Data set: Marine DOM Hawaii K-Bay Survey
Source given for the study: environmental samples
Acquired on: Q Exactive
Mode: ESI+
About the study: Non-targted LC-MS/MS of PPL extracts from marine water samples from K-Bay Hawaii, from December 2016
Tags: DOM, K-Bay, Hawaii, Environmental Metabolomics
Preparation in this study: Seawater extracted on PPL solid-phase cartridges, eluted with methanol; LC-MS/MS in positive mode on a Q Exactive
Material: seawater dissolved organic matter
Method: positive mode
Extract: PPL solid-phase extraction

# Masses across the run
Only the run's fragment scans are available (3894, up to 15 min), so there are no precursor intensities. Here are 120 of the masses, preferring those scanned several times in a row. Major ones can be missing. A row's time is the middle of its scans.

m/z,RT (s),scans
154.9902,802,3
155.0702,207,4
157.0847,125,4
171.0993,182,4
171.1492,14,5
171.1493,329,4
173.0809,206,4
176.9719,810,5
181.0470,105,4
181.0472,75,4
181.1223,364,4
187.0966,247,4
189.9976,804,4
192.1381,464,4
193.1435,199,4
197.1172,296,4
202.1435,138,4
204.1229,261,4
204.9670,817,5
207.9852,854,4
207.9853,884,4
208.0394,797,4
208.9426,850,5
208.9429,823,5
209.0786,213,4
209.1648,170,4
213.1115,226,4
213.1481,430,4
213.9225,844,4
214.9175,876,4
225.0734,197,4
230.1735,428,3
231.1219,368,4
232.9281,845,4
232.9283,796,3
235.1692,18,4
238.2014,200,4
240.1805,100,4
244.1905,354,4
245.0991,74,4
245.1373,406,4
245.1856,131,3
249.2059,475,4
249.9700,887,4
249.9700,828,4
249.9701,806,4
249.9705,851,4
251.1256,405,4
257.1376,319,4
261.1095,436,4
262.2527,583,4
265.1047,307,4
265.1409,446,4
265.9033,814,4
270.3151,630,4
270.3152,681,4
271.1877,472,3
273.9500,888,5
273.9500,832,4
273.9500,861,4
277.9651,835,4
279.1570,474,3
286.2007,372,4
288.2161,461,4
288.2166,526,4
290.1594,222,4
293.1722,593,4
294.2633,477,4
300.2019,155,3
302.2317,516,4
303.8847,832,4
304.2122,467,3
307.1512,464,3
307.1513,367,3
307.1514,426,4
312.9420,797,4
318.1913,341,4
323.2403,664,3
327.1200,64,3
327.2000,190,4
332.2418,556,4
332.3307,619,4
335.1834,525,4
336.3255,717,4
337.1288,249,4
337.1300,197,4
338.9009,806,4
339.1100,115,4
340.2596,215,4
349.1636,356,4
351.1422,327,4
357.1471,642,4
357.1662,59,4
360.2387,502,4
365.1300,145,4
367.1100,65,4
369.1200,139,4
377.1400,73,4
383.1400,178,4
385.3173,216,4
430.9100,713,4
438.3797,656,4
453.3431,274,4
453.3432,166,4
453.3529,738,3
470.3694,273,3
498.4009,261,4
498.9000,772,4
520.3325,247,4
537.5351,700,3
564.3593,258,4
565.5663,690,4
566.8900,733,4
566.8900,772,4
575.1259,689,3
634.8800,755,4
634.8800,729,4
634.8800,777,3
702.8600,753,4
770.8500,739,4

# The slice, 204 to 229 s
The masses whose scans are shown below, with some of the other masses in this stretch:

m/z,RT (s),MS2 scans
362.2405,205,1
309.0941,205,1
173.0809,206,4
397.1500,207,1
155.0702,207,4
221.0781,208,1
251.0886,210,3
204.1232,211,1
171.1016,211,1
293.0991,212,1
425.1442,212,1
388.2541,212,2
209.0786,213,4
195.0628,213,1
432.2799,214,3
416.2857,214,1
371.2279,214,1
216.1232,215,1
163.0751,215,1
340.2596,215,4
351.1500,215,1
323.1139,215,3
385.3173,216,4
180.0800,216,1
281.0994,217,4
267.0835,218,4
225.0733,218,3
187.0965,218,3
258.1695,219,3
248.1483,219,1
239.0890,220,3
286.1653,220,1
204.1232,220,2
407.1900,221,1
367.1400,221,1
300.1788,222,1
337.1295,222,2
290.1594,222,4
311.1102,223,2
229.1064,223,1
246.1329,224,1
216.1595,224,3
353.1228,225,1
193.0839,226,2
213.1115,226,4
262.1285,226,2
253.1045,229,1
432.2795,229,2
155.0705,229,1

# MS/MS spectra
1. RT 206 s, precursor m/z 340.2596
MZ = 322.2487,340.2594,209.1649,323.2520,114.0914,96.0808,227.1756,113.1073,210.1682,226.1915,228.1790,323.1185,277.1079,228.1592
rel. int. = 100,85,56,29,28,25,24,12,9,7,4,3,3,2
Composition C18H34N3O3+; not identified further. Likely class: Lactams.
Peak formulas, by exact mass: 96.0808 C6H10N+; 113.1073 C6H13N2+; 114.0914 C6H12NO+; 209.1649 C12H21N2O+; 226.1915 C12H24N3O+; 227.1756 C12H23N2O2+; 322.2487 C18H32N3O2+; 340.2594 C18H34N3O3+ (precursor)

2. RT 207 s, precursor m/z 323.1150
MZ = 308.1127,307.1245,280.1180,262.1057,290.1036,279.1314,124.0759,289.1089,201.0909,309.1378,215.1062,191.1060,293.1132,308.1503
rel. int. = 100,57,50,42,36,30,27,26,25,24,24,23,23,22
Small ions: 124.0759 C7H10NO+.

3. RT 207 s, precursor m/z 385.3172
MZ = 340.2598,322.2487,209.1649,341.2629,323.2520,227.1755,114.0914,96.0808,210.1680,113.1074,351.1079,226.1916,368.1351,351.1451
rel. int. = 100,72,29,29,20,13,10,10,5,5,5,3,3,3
Ranked ion formulas (unconfirmed): C20H41N4O3+ 0.25. Mass differences fit C2H7N to 340.2598. Small ions: 96.0808 C6H10N+.

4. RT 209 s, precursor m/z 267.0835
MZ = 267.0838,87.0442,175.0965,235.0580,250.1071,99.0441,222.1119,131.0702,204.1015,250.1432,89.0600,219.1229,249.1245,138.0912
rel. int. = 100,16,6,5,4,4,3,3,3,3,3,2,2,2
C11H16NaO6+; most likely C11H16O6 as [M+Na]+. No structure assigned.
Peak formulas, by exact mass: 87.0442 C4H7O2+; 89.0600 C4H9O2+; 99.0441 C5H7O2+; 131.0702 C6H11O3+; 175.0965 C8H15O4+; 235.0580 C10H12NaO5+; 267.0838 C11H16NaO6+ (precursor)

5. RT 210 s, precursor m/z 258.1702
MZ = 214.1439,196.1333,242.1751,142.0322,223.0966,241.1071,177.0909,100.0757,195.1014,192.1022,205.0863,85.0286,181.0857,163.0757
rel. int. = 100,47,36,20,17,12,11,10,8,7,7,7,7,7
Tentative composition C13H24NO4+.
Peak formulas, by exact mass: 85.0286 C4H5O2+; 100.0757 C5H10NO+; 163.0757 C10H11O2+; 177.0909 C11H13O2+; 181.0857 C10H13O3+; 192.1022 C11H14NO2+; 195.1014 C11H15O3+; 196.1333 C11H18NO2+; 214.1439 C11H20NO3+

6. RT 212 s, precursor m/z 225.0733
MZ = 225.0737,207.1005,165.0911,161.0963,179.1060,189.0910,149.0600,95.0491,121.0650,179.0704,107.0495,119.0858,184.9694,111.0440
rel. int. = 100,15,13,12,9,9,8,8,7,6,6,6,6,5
Tentative composition C9H14NaO5+.

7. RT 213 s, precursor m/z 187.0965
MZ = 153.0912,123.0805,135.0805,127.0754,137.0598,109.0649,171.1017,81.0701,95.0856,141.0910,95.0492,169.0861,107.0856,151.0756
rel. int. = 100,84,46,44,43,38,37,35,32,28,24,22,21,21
Composition C9H15O4+; not identified further.
Peak formulas, by exact mass: 81.0701 C6H9+; 95.0492 C6H7O+; 95.0856 C7H11+; 107.0856 C8H11+; 109.0649 C7H9O+; 123.0805 C8H11O+; 127.0754 C7H11O2+; 137.0598 C8H9O2+; 141.0910 C8H13O2+; 151.0756 C9H11O2+; 169.0861 C9H13O3+

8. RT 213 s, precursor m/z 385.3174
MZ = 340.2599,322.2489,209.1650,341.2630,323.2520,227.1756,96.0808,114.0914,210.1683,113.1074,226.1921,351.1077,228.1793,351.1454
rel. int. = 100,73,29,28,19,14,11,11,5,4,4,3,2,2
Ranked ion formulas (unconfirmed): C20H41N4O3+ 0.29. Mass differences fit C2H7N to 340.2599. Small ions: 96.0808 C6H10N+.

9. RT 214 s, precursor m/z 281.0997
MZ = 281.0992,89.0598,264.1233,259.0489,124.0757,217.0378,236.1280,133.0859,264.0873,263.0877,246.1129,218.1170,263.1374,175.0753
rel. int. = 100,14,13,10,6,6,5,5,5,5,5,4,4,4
Composition C12H18NaO6+; not identified further. This ion alone may not settle the call.

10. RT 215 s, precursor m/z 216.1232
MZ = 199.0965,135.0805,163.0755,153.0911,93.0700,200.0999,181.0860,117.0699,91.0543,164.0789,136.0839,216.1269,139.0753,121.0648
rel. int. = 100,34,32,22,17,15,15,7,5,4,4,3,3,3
C10H18NO4+; most likely C10H14O4 as [M+NH4]+. No structure assigned.
Peak formulas, by exact mass: 91.0543 C7H7+; 93.0700 C7H9+; 117.0699 C9H9+; 135.0805 C9H11O+; 153.0911 C9H13O2+; 163.0755 C10H11O2+; 181.0860 C10H13O3+; 199.0965 C10H15O4+
Possible structures for C10H14O4 [M+NH4]+ (probability): 5% 5-[2-(5-oxooxolan-2-yl)ethyl]oxolan-2-one, O=C1CCC(CCC2CCC(=O)O2)O1; 5% 5-methyl-5-[(5-oxooxolan-2-yl)methyl]oxolan-2-one, CC1(CC2CCC(=O)O2)CCC(=O)O1; 90% other

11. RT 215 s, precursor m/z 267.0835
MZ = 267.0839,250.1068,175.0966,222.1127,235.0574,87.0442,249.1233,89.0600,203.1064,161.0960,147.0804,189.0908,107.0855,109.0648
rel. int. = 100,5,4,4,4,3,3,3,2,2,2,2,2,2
Mass differences fit CH4O to 235.0574. Small ions: 107.0855 C8H11+, 89.0600 C4H9O2+, 87.0442 C4H7O2+. Possible markers: 89.0600 (polyethylene glycol unit).

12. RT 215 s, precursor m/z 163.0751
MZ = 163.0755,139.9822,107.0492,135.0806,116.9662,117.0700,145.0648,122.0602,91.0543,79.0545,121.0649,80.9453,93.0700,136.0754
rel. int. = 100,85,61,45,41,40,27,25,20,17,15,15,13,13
Elutes with scan 10, and together they fit one molecule, C10H14O4, as [M+NH4]+ there and [M+H-2H2O]+ here. That would make the ion C10H11O2+.
Peak formulas, by exact mass: 79.0545 C6H7+; 91.0543 C7H7+; 93.0700 C7H9+; 107.0492 C7H7O+; 117.0700 C9H9+; 121.0649 C8H9O+; 135.0806 C9H11O+; 145.0648 C10H9O+; 163.0755 C10H11O2+ (precursor)

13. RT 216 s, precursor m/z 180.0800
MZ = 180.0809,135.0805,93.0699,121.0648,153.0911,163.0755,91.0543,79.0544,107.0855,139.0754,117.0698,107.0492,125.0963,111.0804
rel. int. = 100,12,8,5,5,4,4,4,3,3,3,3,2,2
Small ions: 117.0698 C9H9+, 107.0855 C8H11+, 91.0543 C7H7+, 79.0544 C6H7+. Possible markers: 91.0543 (benzyl or tropylium).

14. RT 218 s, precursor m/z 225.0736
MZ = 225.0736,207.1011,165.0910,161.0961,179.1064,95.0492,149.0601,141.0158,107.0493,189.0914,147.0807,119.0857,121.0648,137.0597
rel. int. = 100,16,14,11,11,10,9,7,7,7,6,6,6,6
Tentative composition C9H14NaO5+.
Peak formulas, by exact mass: 95.0492 C6H7O+; 107.0493 C7H7O+; 121.0648 C8H9O+; 137.0597 C8H9O2+; 141.0158 C4H6NaO4+; 149.0601 C9H9O2+; 225.0736 C9H14NaO5+ (precursor)

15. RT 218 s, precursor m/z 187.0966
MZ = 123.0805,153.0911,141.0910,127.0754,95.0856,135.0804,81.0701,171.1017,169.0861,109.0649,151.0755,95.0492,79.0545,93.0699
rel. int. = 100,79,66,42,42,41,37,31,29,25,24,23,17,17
Composition C9H15O4+; not identified further.
Peak formulas, by exact mass: 79.0545 C6H7+; 81.0701 C6H9+; 93.0699 C7H9+; 95.0492 C6H7O+; 95.0856 C7H11+; 109.0649 C7H9O+; 123.0805 C8H11O+; 127.0754 C7H11O2+; 141.0910 C8H13O2+; 151.0755 C9H11O2+; 169.0861 C9H13O3+

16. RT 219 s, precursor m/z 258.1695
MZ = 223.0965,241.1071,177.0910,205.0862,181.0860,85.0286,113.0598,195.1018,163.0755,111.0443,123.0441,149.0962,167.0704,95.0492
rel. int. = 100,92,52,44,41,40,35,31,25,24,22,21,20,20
Tentative composition C13H24NO4+. A better scan would help confirm this.
Peak formulas, by exact mass: 85.0286 C4H5O2+; 95.0492 C6H7O+; 111.0443 C6H7O2+; 113.0598 C6H9O2+; 123.0441 C7H7O2+; 149.0962 C10H13O+; 163.0755 C10H11O2+; 177.0910 C11H13O2+; 181.0860 C10H13O3+; 195.1018 C11H15O3+

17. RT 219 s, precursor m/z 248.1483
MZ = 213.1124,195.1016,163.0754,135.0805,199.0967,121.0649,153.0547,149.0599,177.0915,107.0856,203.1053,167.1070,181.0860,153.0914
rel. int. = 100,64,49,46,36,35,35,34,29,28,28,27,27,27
Composition C11H22NO5+; not identified further.
Peak formulas, by exact mass: 107.0856 C8H11+; 121.0649 C8H9O+; 135.0805 C9H11O+; 149.0599 C9H9O2+; 153.0547 C8H9O3+; 153.0914 C9H13O2+; 163.0754 C10H11O2+; 167.1070 C10H15O2+; 177.0915 C11H13O2+; 181.0860 C10H13O3+; 195.1016 C11H15O3+; 199.0967 C10H15O4+; 213.1124 C11H17O4+

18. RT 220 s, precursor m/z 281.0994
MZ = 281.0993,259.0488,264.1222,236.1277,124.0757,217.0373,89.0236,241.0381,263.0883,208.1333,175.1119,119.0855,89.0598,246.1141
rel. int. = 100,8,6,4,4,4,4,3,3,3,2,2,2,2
Composition C12H18NaO6+; not identified further. This ion alone may not settle the call.

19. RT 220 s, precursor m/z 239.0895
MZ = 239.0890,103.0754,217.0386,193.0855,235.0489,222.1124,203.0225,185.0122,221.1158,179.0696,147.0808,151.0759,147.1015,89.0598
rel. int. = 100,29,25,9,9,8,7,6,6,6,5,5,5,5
C10H16NaO5+; most likely C10H16O5 as [M+Na]+. No structure assigned.

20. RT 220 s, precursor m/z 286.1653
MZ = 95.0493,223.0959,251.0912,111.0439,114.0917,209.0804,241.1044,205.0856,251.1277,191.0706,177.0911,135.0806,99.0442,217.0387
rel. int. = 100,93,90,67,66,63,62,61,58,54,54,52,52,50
Tentative composition C14H24NO5+.
Peak formulas, by exact mass: 95.0493 C6H7O+; 99.0442 C5H7O2+; 111.0439 C6H7O2+; 114.0917 C6H12NO+; 135.0806 C9H11O+; 177.0911 C11H13O2+; 191.0706 C11H11O3+; 205.0856 C12H13O3+; 209.0804 C11H13O4+; 223.0959 C12H15O4+; 251.1277 C14H19O4+

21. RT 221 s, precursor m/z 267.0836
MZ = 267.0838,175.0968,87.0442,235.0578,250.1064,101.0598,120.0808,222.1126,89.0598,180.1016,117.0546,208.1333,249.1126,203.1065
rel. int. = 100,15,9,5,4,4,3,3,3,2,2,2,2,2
Ranked ion formulas (unconfirmed): C11H16NaO6+ 0.09. Mass differences fit CH4O to 235.0578. Small ions: 120.0808 C8H10N+, 117.0546 C5H9O3+, 89.0598 C4H9O2+, 87.0442 C4H7O2+. Possible markers: 120.0808 (phenylalanine immonium), 89.0598 (polyethylene glycol unit).

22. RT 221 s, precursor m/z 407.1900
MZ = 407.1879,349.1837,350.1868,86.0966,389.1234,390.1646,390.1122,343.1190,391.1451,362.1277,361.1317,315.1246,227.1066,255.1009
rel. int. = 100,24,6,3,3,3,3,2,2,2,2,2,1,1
Mass differences fit NH3 to 390.1646. Small ions: 86.0966 C5H12N+.

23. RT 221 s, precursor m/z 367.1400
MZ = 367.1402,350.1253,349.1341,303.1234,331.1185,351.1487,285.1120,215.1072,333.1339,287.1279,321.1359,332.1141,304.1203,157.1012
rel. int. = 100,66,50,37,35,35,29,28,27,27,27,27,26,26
C18H23O8+; most likely C18H22O8 as [M+H]+. No structure assigned.
Peak formulas, by exact mass: 157.1012 C12H13+; 215.1072 C14H15O2+; 285.1120 C17H17O4+; 287.1279 C17H19O4+; 303.1234 C17H19O5+; 331.1185 C18H19O6+; 367.1402 C18H23O8+ (precursor)

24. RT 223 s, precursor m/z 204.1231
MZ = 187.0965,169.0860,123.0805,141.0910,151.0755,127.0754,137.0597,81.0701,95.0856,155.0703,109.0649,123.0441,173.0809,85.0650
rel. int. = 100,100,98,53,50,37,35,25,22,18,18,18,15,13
C9H18NO4+; most likely C9H14O4 as [M+NH4]+. No structure assigned.
Peak formulas, by exact mass: 81.0701 C6H9+; 85.0650 C5H9O+; 95.0856 C7H11+; 109.0649 C7H9O+; 123.0441 C7H7O2+; 123.0805 C8H11O+; 127.0754 C7H11O2+; 137.0597 C8H9O2+; 141.0910 C8H13O2+; 151.0755 C9H11O2+; 155.0703 C8H11O3+; 169.0860 C9H13O3+; 173.0809 C8H13O4+; 187.0965 C9H15O4+

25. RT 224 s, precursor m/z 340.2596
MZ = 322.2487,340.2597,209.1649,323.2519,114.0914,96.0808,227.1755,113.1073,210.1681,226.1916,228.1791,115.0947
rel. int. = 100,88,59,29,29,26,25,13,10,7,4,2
Composition C18H34N3O3+; not identified further. Likely class: Lactams.
Peak formulas, by exact mass: 96.0808 C6H10N+; 113.1073 C6H13N2+; 114.0914 C6H12NO+; 209.1649 C12H21N2O+; 226.1916 C12H24N3O+; 227.1755 C12H23N2O2+; 322.2487 C18H32N3O2+; 340.2597 C18H34N3O3+ (precursor)

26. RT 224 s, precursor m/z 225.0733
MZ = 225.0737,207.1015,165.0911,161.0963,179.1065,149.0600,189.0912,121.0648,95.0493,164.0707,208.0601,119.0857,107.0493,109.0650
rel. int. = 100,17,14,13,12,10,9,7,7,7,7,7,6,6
Tentative composition C9H14NaO5+.

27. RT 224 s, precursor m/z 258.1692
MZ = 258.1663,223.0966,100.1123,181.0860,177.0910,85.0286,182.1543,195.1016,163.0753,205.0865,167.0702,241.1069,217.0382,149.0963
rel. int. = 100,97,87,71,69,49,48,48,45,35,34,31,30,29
Small ions: 100.1123 C6H14N+, 85.0286 C4H5O2+.

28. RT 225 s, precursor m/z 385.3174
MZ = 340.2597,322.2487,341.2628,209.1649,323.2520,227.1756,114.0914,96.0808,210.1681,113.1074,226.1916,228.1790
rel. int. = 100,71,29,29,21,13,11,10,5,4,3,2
Ranked ion formulas (unconfirmed): C20H41N4O3+ 0.51. The first would be C20H40N4O3 as [M+H]+. Under C20H41N4O3+: fragments: 340.2597 C18H34N3O3+, 322.2487 C18H32N3O2+, 227.1756 C12H23N2O2+, 209.1649 C12H21N2O+, 114.0914 C6H12NO+, 113.1074 C6H13N2+, 96.0808 C6H10N+. Mass differences fit C2H7N to 340.2597.

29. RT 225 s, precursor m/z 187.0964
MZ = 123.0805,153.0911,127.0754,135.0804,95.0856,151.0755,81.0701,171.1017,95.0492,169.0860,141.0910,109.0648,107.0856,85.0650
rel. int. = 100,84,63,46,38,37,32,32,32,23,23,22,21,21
Appears at about the same time as scan 24, and the two masses fit one molecule, C9H14O4, as [M+NH4]+ there and [M+H]+ here. The ion is then C9H15O4+.
Peak formulas, by exact mass: 81.0701 C6H9+; 85.0650 C5H9O+; 95.0492 C6H7O+; 95.0856 C7H11+; 107.0856 C8H11+; 109.0648 C7H9O+; 123.0805 C8H11O+; 127.0754 C7H11O2+; 141.0910 C8H13O2+; 151.0755 C9H11O2+; 169.0860 C9H13O3+

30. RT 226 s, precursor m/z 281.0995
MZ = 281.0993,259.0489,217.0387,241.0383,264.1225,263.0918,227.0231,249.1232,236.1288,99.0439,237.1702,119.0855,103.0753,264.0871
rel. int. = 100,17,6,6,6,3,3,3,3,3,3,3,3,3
Composition C12H18NaO6+; not identified further. This ion alone may not settle the call.

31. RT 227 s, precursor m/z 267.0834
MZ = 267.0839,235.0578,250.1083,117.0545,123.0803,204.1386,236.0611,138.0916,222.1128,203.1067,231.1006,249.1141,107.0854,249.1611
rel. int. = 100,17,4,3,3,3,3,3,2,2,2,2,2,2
Tentative composition C11H16NaO6+.
Peak formulas, by exact mass: 107.0854 C8H11+; 117.0545 C5H9O3+; 123.0803 C8H11O+; 235.0578 C10H12NaO5+; 267.0839 C11H16NaO6+ (precursor)

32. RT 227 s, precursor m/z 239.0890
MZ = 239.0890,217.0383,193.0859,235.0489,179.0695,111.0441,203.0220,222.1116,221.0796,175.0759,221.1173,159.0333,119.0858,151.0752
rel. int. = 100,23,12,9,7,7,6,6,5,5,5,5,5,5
Tentative composition C10H16NaO5+. A better scan would help confirm this.

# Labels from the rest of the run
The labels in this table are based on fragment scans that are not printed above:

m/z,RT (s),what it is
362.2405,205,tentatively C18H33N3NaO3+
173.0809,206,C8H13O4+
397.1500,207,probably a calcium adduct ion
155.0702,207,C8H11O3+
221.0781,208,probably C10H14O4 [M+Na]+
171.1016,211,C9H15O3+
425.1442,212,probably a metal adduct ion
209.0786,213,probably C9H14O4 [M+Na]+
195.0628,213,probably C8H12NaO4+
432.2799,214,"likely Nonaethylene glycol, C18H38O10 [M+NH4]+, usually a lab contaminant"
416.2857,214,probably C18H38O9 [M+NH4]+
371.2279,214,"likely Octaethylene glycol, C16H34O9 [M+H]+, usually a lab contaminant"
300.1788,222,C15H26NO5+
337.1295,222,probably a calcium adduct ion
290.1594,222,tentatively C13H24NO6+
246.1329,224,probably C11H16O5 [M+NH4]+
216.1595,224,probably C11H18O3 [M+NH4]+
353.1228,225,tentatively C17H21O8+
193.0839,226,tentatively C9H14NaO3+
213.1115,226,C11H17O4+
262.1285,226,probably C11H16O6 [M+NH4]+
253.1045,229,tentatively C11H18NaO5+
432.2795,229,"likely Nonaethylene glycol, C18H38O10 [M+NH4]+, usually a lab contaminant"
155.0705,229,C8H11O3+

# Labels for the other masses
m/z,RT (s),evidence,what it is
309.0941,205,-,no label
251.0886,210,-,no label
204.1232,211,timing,probably [M+NH4]+ of the molecule that gives 209.0786 (C9H14O4)
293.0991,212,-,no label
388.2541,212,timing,"probably [M+NH4]+ of the molecule that gives 371.2279 (likely Octaethylene glycol), usually a lab contaminant"
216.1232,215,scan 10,probably C10H14O4 [M+NH4]+
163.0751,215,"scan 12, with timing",probably [M+H-2H2O]+ of the molecule that gives 216.1232 (C10H14O4)
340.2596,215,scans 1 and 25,C18H34N3O3+
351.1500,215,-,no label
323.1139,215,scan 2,no label
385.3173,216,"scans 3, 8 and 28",no label
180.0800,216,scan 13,no label
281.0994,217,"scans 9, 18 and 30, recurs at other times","probably C12H18NaO6+ (perhaps background, or a peak's tail)"
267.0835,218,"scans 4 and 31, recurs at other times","probably C11H16O6 [M+Na]+ (perhaps background, or a peak's tail)"
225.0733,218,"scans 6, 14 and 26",tentatively C9H14NaO5+
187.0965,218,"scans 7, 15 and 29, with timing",probably [M+H]+ of the molecule that gives 204.1232 (C9H14O4)
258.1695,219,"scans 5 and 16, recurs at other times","tentatively C13H24NO4+ (perhaps background, or a peak's tail)"
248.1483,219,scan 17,C11H22NO5+
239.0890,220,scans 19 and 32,probably C10H16O5 [M+Na]+
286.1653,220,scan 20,tentatively C14H24NO5+
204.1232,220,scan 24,probably C9H14O4 [M+NH4]+
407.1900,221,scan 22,no label
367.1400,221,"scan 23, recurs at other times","probably C18H22O8 [M+H]+ (perhaps background, or a peak's tail)"
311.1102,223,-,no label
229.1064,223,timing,probably [M+H]+ of the molecule that gives 246.1329 (C11H16O5)

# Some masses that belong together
- At 213 s, 2 masses probably come from one molecule, C9H14O4: 209.0786 [M+Na]+ and 204.1232 [M+NH4]+.
- At 214 s, 2 masses probably come from one molecule, likely Octaethylene glycol (C16H34O9), usually a lab contaminant: 371.2279 [M+H]+ and 388.2541 [M+NH4]+.
- At 215 s, 2 masses probably come from one molecule, C10H14O4: 216.1232 [M+NH4]+ and 163.0751 [M+H-2H2O]+.
- At 220 s, 2 masses probably come from one molecule, C9H14O4: 204.1232 [M+NH4]+ and 187.0965 [M+H]+.
- At 224 s, 2 masses probably come from one molecule, C11H16O5: 246.1329 [M+NH4]+ and 229.1064 [M+H]+.